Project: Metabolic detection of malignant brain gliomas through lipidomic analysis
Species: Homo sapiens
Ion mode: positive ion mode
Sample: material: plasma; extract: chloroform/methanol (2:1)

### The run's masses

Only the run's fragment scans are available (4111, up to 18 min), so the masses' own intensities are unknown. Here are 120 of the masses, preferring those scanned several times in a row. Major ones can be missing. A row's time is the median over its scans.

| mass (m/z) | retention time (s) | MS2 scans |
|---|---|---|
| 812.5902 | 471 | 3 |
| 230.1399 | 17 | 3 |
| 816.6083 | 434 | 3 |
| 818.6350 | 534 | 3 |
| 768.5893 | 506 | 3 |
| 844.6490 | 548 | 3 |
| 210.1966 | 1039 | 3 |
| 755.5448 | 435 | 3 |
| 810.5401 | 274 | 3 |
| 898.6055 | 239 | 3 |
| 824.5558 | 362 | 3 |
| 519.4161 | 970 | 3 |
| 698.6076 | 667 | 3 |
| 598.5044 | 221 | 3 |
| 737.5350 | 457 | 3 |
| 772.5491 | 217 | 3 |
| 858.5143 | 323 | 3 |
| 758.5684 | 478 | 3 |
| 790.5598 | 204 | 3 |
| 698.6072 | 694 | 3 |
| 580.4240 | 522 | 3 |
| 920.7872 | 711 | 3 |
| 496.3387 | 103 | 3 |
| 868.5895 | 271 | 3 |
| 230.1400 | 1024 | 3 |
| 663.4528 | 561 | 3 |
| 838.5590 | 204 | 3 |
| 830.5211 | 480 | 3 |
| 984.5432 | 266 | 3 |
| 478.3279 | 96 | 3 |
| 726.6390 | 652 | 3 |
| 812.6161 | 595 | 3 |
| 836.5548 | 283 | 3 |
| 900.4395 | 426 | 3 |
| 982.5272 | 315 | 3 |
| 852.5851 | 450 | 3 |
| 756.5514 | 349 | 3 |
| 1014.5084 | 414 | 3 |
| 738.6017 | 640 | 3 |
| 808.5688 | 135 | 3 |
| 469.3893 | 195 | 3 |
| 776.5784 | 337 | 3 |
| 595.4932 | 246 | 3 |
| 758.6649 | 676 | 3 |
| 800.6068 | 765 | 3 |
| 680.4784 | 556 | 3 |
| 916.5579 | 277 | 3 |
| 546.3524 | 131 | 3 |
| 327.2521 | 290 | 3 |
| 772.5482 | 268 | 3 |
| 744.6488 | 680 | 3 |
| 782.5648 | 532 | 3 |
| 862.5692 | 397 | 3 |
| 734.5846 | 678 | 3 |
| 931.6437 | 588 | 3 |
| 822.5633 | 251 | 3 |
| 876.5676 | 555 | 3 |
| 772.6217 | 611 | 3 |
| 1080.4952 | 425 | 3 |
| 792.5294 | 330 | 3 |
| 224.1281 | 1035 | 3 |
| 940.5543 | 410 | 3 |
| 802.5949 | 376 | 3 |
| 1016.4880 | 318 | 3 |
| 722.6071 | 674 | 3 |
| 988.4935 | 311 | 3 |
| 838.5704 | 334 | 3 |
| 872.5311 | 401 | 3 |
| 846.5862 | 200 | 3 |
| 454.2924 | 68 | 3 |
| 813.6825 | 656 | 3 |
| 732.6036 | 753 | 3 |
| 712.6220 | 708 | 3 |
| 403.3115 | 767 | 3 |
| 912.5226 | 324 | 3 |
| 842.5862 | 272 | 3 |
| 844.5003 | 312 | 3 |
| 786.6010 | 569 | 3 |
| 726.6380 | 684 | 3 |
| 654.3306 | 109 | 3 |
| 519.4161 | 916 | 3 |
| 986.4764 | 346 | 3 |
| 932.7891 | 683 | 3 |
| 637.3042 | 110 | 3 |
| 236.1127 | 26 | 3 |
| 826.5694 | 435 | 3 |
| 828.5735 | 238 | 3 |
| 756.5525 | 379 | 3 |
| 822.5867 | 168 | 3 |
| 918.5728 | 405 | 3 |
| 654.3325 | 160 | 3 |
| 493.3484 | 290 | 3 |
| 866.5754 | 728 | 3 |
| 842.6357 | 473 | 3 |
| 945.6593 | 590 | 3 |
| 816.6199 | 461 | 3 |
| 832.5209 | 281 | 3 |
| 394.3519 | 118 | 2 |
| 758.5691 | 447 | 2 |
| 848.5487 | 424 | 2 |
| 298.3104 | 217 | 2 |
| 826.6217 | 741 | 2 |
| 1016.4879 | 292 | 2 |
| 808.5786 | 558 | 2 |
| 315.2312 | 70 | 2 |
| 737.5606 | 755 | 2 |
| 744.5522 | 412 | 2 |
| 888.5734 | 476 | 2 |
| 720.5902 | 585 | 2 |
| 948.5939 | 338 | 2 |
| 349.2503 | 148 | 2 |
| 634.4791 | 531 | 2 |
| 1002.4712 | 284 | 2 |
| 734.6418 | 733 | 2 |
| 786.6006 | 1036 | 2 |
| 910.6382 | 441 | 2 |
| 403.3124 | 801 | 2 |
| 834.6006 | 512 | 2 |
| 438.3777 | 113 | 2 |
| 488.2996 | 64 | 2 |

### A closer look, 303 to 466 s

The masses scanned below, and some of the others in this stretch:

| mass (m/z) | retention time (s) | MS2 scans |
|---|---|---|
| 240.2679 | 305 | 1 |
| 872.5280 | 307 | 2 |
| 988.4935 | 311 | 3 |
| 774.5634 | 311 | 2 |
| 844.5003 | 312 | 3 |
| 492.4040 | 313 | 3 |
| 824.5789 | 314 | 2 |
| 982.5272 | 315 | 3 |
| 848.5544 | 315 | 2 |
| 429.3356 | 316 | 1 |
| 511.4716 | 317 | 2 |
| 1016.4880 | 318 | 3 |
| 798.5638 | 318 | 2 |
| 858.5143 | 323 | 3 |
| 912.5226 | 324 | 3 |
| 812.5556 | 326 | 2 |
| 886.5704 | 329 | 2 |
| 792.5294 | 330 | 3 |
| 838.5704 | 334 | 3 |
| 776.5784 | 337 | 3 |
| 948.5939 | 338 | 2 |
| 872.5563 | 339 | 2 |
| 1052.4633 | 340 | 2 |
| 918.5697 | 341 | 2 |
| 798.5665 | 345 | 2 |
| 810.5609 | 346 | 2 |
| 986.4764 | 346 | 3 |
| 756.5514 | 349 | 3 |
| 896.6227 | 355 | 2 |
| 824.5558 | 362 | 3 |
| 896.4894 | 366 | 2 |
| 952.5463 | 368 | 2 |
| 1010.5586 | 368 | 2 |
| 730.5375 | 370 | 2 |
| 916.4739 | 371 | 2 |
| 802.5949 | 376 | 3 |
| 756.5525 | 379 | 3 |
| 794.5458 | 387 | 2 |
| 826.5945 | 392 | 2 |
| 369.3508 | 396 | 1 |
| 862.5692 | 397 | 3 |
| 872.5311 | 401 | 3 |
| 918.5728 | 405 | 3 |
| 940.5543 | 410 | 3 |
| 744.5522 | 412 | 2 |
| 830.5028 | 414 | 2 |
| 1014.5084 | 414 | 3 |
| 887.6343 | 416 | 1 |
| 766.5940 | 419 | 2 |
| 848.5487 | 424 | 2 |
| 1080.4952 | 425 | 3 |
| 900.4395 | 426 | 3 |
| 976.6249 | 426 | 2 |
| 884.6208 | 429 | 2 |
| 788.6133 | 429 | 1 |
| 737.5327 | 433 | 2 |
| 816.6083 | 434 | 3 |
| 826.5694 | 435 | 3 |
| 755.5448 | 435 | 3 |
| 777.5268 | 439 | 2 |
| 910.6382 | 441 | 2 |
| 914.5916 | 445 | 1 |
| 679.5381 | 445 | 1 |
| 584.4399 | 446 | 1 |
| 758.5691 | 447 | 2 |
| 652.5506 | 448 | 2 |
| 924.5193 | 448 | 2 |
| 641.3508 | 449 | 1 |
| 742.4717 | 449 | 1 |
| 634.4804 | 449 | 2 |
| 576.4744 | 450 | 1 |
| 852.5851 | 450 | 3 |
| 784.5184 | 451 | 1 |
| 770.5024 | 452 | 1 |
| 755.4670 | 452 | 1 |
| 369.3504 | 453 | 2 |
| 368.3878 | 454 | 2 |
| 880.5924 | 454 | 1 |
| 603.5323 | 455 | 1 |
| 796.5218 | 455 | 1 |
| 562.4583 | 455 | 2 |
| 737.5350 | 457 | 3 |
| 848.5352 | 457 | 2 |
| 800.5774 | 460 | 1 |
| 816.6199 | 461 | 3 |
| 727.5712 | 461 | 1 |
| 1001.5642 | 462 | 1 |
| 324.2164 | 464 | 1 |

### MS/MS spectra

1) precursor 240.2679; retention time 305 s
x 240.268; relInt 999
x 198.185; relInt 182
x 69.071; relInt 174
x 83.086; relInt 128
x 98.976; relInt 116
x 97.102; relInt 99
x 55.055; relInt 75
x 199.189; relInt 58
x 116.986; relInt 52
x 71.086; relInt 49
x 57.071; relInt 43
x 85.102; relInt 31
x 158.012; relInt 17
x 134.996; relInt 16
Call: The ion is C16H34N+.
Peak formulas, by exact mass: 240.268 C16H34N+ (precursor) | 97.102 C7H13+ | 85.102 C6H13+ | 83.086 C6H11+ | 71.086 C5H11+ | 69.071 C5H9+ | 57.071 C4H9+ | 55.055 C4H7+

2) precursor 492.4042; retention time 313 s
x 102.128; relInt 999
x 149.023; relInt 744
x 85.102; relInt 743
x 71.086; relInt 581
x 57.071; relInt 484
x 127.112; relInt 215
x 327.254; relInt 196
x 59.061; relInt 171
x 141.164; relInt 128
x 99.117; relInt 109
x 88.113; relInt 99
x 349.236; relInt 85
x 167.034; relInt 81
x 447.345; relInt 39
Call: The ion is C30H54NO4+.
Peak formulas, by exact mass: 349.236 C21H33O4+ | 327.254 C19H35O4+ | 167.034 C8H7O4+ | 149.023 C8H5O3+ | 141.164 C10H21+ | 127.112 C8H15O+ | 99.117 C7H15+ | 85.102 C6H13+ | 71.086 C5H11+ | 57.071 C4H9+

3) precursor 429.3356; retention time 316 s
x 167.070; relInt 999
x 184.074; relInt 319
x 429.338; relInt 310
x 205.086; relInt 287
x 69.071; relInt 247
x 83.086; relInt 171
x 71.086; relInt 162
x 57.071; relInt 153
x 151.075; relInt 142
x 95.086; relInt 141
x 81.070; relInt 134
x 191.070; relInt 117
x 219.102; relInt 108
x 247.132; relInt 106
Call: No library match. No confident formula. Small ions: 95.086 C7H11+, 83.086 C6H11+, 81.070 C6H9+, 71.086 C5H11+, 69.071 C5H9+, 57.071 C4H9+.

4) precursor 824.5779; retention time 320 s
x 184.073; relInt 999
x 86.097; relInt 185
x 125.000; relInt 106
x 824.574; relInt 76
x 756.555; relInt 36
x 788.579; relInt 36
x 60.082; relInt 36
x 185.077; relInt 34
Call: The ion is C44H84NNaO9P+. Likely class: Glycerophospholipids. Another ion of the same compound would help confirm this.
Peak formulas, by exact mass: 824.574 C44H84NNaO9P+ (precursor) | 86.097 C5H12N+

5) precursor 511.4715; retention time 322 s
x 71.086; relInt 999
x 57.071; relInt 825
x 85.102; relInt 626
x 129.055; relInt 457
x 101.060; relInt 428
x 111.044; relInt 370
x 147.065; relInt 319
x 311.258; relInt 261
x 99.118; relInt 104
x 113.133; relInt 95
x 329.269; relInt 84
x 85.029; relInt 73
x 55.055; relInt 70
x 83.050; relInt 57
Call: The ion is C32H63O4+. Likely class: Fatty Acyls.
Peak formulas, by exact mass: 329.269 C19H37O4+ | 311.258 C19H35O3+ | 147.065 C6H11O4+ | 129.055 C6H9O3+ | 113.133 C8H17+ | 111.044 C6H7O2+ | 101.060 C5H9O2+ | 99.118 C7H15+ | 85.102 C6H13+ | 85.029 C4H5O2+ | 83.050 C5H7O+ | 71.086 C5H11+ | 57.071 C4H9+ | 55.055 C4H7+

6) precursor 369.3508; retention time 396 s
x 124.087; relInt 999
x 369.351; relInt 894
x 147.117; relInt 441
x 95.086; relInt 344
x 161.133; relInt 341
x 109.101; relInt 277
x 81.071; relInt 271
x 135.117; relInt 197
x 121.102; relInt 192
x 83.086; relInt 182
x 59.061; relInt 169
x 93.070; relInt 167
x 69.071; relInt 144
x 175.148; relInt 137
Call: The ion is C27H45+.
Peak formulas, by exact mass: 369.351 C27H45+ (precursor) | 175.148 C13H19+ | 161.133 C12H17+ | 147.117 C11H15+ | 135.117 C10H15+ | 121.102 C9H13+ | 109.101 C8H13+ | 95.086 C7H11+ | 93.070 C7H9+ | 83.086 C6H11+ | 81.071 C6H9+ | 69.071 C5H9+

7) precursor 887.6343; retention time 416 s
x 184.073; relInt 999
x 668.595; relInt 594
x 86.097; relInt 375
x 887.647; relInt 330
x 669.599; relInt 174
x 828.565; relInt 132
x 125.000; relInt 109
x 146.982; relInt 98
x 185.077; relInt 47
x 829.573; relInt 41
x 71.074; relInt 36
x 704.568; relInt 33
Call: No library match. No confident formula. Precursor loses C3H9N to 828.565. Small ions: 86.097 C5H12N+.

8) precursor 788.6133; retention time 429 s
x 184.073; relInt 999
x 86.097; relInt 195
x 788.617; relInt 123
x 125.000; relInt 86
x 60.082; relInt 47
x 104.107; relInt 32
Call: Lipid PC 36:1 (C44H86NO8P, [M+H]+); chains and positions are not fixed.
Peak formulas, by exact mass: 788.617 C44H87NO8P+ (precursor) | 125.000 C2H6O4P+ | 86.097 C5H12N+ | 60.082 C3H10N+

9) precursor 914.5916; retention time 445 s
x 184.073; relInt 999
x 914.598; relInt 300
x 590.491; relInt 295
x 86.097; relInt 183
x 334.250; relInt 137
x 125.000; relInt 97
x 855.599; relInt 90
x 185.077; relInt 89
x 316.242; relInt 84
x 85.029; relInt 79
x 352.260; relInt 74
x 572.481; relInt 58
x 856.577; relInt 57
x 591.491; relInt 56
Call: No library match. No confident formula. Precursor loses C12H20O10 to 590.491. Small ions: 86.097 C5H12N+, 85.029 C4H5O2+.

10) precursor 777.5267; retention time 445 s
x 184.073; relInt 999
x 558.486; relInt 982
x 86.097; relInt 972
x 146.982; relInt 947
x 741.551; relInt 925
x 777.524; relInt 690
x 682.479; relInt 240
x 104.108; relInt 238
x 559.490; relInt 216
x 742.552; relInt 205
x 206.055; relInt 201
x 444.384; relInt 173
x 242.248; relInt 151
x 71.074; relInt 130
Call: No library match. No confident formula. Precursor loses HCl to 741.551. Small ions: 104.108 C5H14NO+, 86.097 C5H12N+. Commonly read as 104.108 (choline), though other structures fit.

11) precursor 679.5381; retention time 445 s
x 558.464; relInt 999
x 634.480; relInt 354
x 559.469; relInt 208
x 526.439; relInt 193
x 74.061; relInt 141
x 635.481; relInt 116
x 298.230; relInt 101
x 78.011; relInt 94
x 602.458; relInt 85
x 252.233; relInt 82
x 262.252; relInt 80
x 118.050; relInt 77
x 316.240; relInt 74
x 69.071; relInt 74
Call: Ion formula probably C36H76N2O7P+. Another ion of the same compound would help confirm this.
Peak formulas, by exact mass: 634.480 C34H69NO7P+ (loss of C2H7N) | 602.458 C33H65NO6P+ | 558.464 C32H65NO4P+ | 262.252 C18H32N+ | 252.233 C16H30NO+ | 118.050 C4H8NO3+ | 74.061 C3H8NO+ | 69.071 C5H9+

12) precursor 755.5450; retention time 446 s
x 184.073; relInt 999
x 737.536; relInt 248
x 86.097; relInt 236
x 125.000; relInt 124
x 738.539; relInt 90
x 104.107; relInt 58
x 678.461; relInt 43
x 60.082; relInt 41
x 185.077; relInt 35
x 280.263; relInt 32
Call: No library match. No confident formula. Precursor loses H2O to 737.536. Small ions: 104.107 C5H14NO+, 86.097 C5H12N+.

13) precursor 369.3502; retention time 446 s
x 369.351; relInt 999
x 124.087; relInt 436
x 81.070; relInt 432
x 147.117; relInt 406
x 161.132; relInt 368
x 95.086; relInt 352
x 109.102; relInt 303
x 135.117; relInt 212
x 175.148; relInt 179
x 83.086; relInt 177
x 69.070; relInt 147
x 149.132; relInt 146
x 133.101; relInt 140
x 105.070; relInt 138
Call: The ion is C27H45+. Likely class: Steroids and steroid derivatives.
Peak formulas, by exact mass: 369.351 C27H45+ (precursor) | 175.148 C13H19+ | 161.132 C12H17+ | 149.132 C11H17+ | 147.117 C11H15+ | 135.117 C10H15+ | 133.101 C10H13+ | 109.102 C8H13+ | 105.070 C8H9+ | 95.086 C7H11+ | 83.086 C6H11+ | 81.070 C6H9+ | 69.070 C5H9+
Structure candidates for C27H48O2 [M+H-2H2O]+, most likely first: 5-beta-cholestan-3-beta,6-beta-diol, CC(C)CCCC(C)C1CCC2C3CC(O)C4CC(O)CCC4(C)C3CCC12C 0.14 | other 0.86

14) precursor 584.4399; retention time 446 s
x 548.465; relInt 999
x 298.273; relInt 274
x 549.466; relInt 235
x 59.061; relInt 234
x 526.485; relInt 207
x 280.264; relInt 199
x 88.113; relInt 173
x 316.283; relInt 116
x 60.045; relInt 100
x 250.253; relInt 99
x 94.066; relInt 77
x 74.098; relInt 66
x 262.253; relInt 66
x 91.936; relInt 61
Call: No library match. No confident formula. Precursor loses HCl to 548.465. Small ions: 94.066 C6H8N+, 88.113 C5H14N+, 74.098 C4H12N+, 60.045 C2H6NO+, 59.061 C2H7N2+.

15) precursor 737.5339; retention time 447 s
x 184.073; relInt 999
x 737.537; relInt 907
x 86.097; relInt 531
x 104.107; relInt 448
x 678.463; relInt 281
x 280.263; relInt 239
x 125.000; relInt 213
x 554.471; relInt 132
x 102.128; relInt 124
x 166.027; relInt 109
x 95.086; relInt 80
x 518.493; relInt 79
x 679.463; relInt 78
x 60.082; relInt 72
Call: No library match. No confident formula. Precursor loses C3H9N to 678.463. Small ions: 104.107 C5H14NO+, 102.128 C6H16N+, 95.086 C7H11+, 86.097 C5H12N+, 60.082 C3H10N+. Commonly read as 104.107 (choline), though other structures fit.

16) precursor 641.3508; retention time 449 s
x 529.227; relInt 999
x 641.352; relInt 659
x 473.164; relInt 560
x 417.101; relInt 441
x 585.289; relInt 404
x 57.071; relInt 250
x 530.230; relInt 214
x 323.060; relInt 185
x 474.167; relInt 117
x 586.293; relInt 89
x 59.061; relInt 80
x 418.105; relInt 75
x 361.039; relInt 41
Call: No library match. No confident formula. Precursor loses C4H8 to 585.289. Small ions: 59.061 C2H7N2+, 57.071 C4H9+.

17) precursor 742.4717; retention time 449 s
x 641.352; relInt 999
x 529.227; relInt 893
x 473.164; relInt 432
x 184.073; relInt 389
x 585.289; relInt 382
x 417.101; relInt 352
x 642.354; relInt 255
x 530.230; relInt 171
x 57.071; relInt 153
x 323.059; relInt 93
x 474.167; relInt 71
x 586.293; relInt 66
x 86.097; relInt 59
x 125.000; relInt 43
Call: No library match. No confident formula. Small ions: 86.097 C5H12N+, 57.071 C4H9+.

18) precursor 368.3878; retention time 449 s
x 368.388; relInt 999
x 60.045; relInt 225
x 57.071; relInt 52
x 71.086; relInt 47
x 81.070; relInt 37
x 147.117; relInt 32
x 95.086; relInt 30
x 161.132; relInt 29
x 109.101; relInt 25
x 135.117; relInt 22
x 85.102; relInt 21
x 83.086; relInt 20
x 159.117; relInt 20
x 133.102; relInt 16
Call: Ion C24H50NO+, likely [M+H]+ of C24H49NO; structure open.
Peak formulas, by exact mass: 368.388 C24H50NO+ (precursor) | 135.117 C10H15+ | 109.101 C8H13+ | 95.086 C7H11+ | 85.102 C6H13+ | 83.086 C6H11+ | 81.070 C6H9+ | 71.086 C5H11+ | 60.045 C2H6NO+ | 57.071 C4H9+
Structure candidates for C24H49NO [M+H]+, most likely first: N-docosylacetamide, CCCCCCCCCCCCCCCCCCCCCCNC(C)=O 0.18 | other 0.82

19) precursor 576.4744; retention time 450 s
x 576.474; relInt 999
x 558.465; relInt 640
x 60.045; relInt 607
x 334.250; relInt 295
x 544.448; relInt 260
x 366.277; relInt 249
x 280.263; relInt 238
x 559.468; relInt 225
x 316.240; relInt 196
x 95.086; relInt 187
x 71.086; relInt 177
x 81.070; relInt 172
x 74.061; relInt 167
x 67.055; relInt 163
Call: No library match. Formula candidates: C32H67NO5P+ 0.41; C34H62N3O4+ 0.13. Precursor loses H2O to 558.465, CH4O to 544.448. Small ions: 95.086 C7H11+, 81.070 C6H9+, 74.061 C3H8NO+, 71.086 C5H11+, 67.055 C5H7+, 60.045 C2H6NO+.

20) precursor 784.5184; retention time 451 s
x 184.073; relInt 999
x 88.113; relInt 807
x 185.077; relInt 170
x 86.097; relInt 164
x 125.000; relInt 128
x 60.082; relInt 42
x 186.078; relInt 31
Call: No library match. No confident formula. Small ions: 88.113 C5H14N+, 86.097 C5H12N+.

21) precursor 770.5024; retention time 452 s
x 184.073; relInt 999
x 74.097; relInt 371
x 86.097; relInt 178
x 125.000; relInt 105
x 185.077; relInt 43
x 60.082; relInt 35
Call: Ion formula probably C41H73NO10P+.
Peak formulas, by exact mass: 125.000 C2H6O4P+ | 86.097 C5H12N+ | 74.097 C4H12N+

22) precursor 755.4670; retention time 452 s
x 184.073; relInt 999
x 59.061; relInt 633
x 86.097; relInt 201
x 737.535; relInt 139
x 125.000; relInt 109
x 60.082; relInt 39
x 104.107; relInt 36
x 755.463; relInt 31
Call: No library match. No confident formula. Small ions: 86.097 C5H12N+, 59.061 C2H7N2+.

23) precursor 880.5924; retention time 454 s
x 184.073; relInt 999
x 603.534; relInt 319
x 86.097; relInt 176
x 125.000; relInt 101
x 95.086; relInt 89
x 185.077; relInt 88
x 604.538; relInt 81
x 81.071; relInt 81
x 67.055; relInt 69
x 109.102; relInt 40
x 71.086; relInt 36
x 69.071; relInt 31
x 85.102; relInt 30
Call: Ion formula probably C45H87NO13P+. Likely class: Glycerophospholipids. A better scan would help confirm this.
Peak formulas, by exact mass: 603.534 C39H71O4+ | 125.000 C2H6O4P+ | 109.102 C8H13+ | 95.086 C7H11+ | 81.071 C6H9+ | 67.055 C5H7+

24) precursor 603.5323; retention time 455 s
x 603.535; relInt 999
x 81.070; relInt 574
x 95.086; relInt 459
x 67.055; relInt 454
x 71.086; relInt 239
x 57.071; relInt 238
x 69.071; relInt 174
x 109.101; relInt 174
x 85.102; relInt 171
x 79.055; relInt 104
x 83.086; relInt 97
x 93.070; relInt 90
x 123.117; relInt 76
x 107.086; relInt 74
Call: Ion formula probably C39H71O4+.
Peak formulas, by exact mass: 603.535 C39H71O4+ (precursor) | 123.117 C9H15+ | 109.101 C8H13+ | 107.086 C8H11+ | 95.086 C7H11+ | 93.070 C7H9+ | 85.102 C6H13+ | 83.086 C6H11+ | 81.070 C6H9+ | 79.055 C6H7+ | 71.086 C5H11+ | 69.071 C5H9+ | 67.055 C5H7+ | 57.071 C4H9+

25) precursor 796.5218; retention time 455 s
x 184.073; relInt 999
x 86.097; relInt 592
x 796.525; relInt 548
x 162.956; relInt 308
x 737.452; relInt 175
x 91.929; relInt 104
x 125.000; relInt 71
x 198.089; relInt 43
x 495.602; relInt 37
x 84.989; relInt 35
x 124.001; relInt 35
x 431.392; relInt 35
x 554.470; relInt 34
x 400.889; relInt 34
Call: Probably PC 34:2, C42H80NO8P, as [M+K]+. Another ion of the same compound would help confirm this.
Peak formulas, by exact mass: 796.525 C42H80KNO8P+ (precursor) | 737.452 C39H71KO8P+ (loss of C3H9N) | 162.956 C2H5KO4P+ | 86.097 C5H12N+

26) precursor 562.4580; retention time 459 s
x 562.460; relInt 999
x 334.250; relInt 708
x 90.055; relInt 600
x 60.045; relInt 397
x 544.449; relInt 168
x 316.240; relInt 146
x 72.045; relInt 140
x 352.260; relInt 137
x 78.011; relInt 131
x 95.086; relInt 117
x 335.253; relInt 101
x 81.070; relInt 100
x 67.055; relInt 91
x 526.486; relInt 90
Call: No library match. Formula candidates: C31H65NO5P+ 0.41; C33H60N3O4+ 0.31. Precursor loses H2O to 544.449, HCl to 526.486. Small ions: 95.086 C7H11+, 90.055 C3H8NO2+, 81.070 C6H9+, 72.045 C3H6NO+, 67.055 C5H7+, 60.045 C2H6NO+.

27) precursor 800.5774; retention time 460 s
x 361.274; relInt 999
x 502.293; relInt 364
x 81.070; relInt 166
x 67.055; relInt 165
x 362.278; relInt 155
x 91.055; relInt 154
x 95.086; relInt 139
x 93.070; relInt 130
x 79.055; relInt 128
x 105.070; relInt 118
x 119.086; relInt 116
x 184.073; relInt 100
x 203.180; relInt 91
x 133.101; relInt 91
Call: Ion formula probably C44H83NO9P+.
Peak formulas, by exact mass: 502.293 C25H45NO7P+ | 361.274 C23H37O3+ | 203.180 C15H23+ | 133.101 C10H13+ | 119.086 C9H11+ | 105.070 C8H9+ | 95.086 C7H11+ | 93.070 C7H9+ | 91.055 C7H7+ | 81.070 C6H9+ | 79.055 C6H7+ | 67.055 C5H7+

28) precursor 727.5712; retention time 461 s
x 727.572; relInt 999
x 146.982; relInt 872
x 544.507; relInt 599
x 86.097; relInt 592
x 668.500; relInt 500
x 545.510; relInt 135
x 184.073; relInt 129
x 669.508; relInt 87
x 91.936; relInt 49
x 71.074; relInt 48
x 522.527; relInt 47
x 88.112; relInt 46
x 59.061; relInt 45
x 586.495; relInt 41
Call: Ion C39H81N2NaO6P+, likely [M+Na]+ of C39H81N2O6P; structure open.
Peak formulas, by exact mass: 727.572 C39H81N2NaO6P+ (precursor) | 668.500 C36H72NNaO6P+ (loss of C3H9N) | 522.527 C34H68NO2+ | 146.982 C2H5NaO4P+ | 88.112 C5H14N+ | 86.097 C5H12N+ | 59.061 C2H7N2+

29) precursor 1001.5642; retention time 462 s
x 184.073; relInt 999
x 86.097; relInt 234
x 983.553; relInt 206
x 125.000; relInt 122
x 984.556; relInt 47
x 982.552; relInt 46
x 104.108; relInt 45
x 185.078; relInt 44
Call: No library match. No confident formula. Precursor loses H2O to 983.553. Small ions: 86.097 C5H12N+.

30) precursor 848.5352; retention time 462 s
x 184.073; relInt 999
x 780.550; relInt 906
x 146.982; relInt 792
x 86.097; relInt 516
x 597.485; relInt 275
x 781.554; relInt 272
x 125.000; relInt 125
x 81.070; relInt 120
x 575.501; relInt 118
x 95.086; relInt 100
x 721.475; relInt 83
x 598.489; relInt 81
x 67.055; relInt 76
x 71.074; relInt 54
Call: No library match. No confident formula. Small ions: 95.086 C7H11+, 86.097 C5H12N+, 81.070 C6H9+, 67.055 C5H7+.

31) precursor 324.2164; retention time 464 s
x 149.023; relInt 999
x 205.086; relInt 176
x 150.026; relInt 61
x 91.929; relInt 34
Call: [M+NH4]+ of C18H26O4; a weak lead is 2-O-(3-methylbutyl) 1-O-pentyl benzene-1,2-dicarboxylate, CCCCCOC(=O)c1ccccc1C(=O)OCCC(C)C or something close to it. Likely class: Benzene and substituted derivatives.
Peak formulas, by exact mass: 149.023 C8H5O3+

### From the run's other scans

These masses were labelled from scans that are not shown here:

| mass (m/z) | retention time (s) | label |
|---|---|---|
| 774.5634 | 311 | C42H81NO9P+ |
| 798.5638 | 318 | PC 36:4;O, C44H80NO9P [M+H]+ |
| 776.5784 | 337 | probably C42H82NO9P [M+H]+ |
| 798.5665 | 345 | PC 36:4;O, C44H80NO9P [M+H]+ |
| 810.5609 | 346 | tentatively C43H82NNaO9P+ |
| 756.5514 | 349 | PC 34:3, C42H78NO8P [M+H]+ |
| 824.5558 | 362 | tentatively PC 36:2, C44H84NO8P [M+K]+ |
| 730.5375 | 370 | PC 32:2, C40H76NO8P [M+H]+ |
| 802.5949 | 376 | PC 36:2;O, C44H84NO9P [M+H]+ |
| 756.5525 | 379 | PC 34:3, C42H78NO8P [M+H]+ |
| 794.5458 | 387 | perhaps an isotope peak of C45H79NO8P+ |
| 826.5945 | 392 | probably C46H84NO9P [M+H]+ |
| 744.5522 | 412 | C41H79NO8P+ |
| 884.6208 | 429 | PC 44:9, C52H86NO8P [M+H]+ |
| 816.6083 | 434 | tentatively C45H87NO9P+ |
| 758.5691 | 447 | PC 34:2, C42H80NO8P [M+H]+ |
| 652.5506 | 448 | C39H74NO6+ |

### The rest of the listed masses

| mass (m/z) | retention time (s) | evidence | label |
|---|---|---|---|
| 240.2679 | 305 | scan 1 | C16H34N+ |
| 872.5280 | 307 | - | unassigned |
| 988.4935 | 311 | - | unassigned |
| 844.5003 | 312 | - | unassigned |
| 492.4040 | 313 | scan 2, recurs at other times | C30H54NO4+ (perhaps background, or a peak's tail) |
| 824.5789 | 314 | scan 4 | probably C44H84NNaO9P+ |
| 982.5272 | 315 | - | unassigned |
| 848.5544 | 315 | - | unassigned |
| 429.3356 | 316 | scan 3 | unassigned |
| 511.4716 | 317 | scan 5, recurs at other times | C32H63O4+ (perhaps background, or a peak's tail) |
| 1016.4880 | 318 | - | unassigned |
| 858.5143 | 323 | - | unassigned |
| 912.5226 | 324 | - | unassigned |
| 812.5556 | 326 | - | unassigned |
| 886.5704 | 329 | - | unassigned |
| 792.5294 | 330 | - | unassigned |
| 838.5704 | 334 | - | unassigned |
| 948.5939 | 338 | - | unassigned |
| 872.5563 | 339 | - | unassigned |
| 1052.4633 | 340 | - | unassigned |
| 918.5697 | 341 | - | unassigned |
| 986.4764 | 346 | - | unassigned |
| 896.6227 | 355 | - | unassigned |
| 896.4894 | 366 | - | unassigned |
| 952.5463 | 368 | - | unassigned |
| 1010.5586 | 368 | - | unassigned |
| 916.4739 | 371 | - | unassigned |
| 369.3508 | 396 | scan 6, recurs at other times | C27H45+ (perhaps background, or a peak's tail) |
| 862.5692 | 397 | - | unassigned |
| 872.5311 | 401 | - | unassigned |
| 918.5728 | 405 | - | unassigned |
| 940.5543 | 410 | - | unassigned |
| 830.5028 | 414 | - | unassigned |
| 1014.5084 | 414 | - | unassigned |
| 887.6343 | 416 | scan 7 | unassigned |
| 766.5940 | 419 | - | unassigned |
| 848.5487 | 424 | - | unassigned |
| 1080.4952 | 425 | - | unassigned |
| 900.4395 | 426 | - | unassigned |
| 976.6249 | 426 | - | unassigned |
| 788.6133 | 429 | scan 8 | PC 36:1, C44H86NO8P [M+H]+ |
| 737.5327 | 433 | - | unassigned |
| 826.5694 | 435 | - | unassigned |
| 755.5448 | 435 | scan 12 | unassigned |
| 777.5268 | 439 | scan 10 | unassigned |
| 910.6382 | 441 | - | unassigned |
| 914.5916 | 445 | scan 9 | unassigned |
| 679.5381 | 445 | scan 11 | tentatively C36H76N2O7P+ |
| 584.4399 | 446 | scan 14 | unassigned |
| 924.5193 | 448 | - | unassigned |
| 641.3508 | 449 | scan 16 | unassigned |
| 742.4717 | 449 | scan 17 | unassigned |
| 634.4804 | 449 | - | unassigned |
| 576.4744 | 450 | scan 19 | unassigned |
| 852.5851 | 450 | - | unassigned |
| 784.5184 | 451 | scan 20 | unassigned |
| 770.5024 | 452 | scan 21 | tentatively C41H73NO10P+ |
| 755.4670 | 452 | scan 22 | unassigned |
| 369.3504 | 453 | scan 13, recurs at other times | C27H45+ (perhaps background, or a peak's tail) |
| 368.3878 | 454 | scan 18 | probably C24H49NO [M+H]+ |
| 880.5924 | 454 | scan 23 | tentatively C45H87NO13P+ |
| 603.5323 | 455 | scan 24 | tentatively C39H71O4+ |
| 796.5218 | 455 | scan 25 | likely PC 34:2, C42H80NO8P [M+K]+ |
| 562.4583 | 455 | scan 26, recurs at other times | unassigned (perhaps background, or a peak's tail) |
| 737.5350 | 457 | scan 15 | unassigned |
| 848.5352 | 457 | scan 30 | unassigned |
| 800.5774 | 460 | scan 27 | tentatively C44H83NO9P+ |
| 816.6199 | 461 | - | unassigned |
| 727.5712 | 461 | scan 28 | probably C39H81N2O6P [M+Na]+ |
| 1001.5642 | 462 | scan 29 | unassigned |
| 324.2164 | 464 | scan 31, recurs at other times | tentatively 2-O-(3-methylbutyl) 1-O-pentyl benzene-1,2-dicarboxylate or an isomer, C18H26O4 [M+NH4]+, usually a lab contaminant (perhaps background, or a peak's tail) |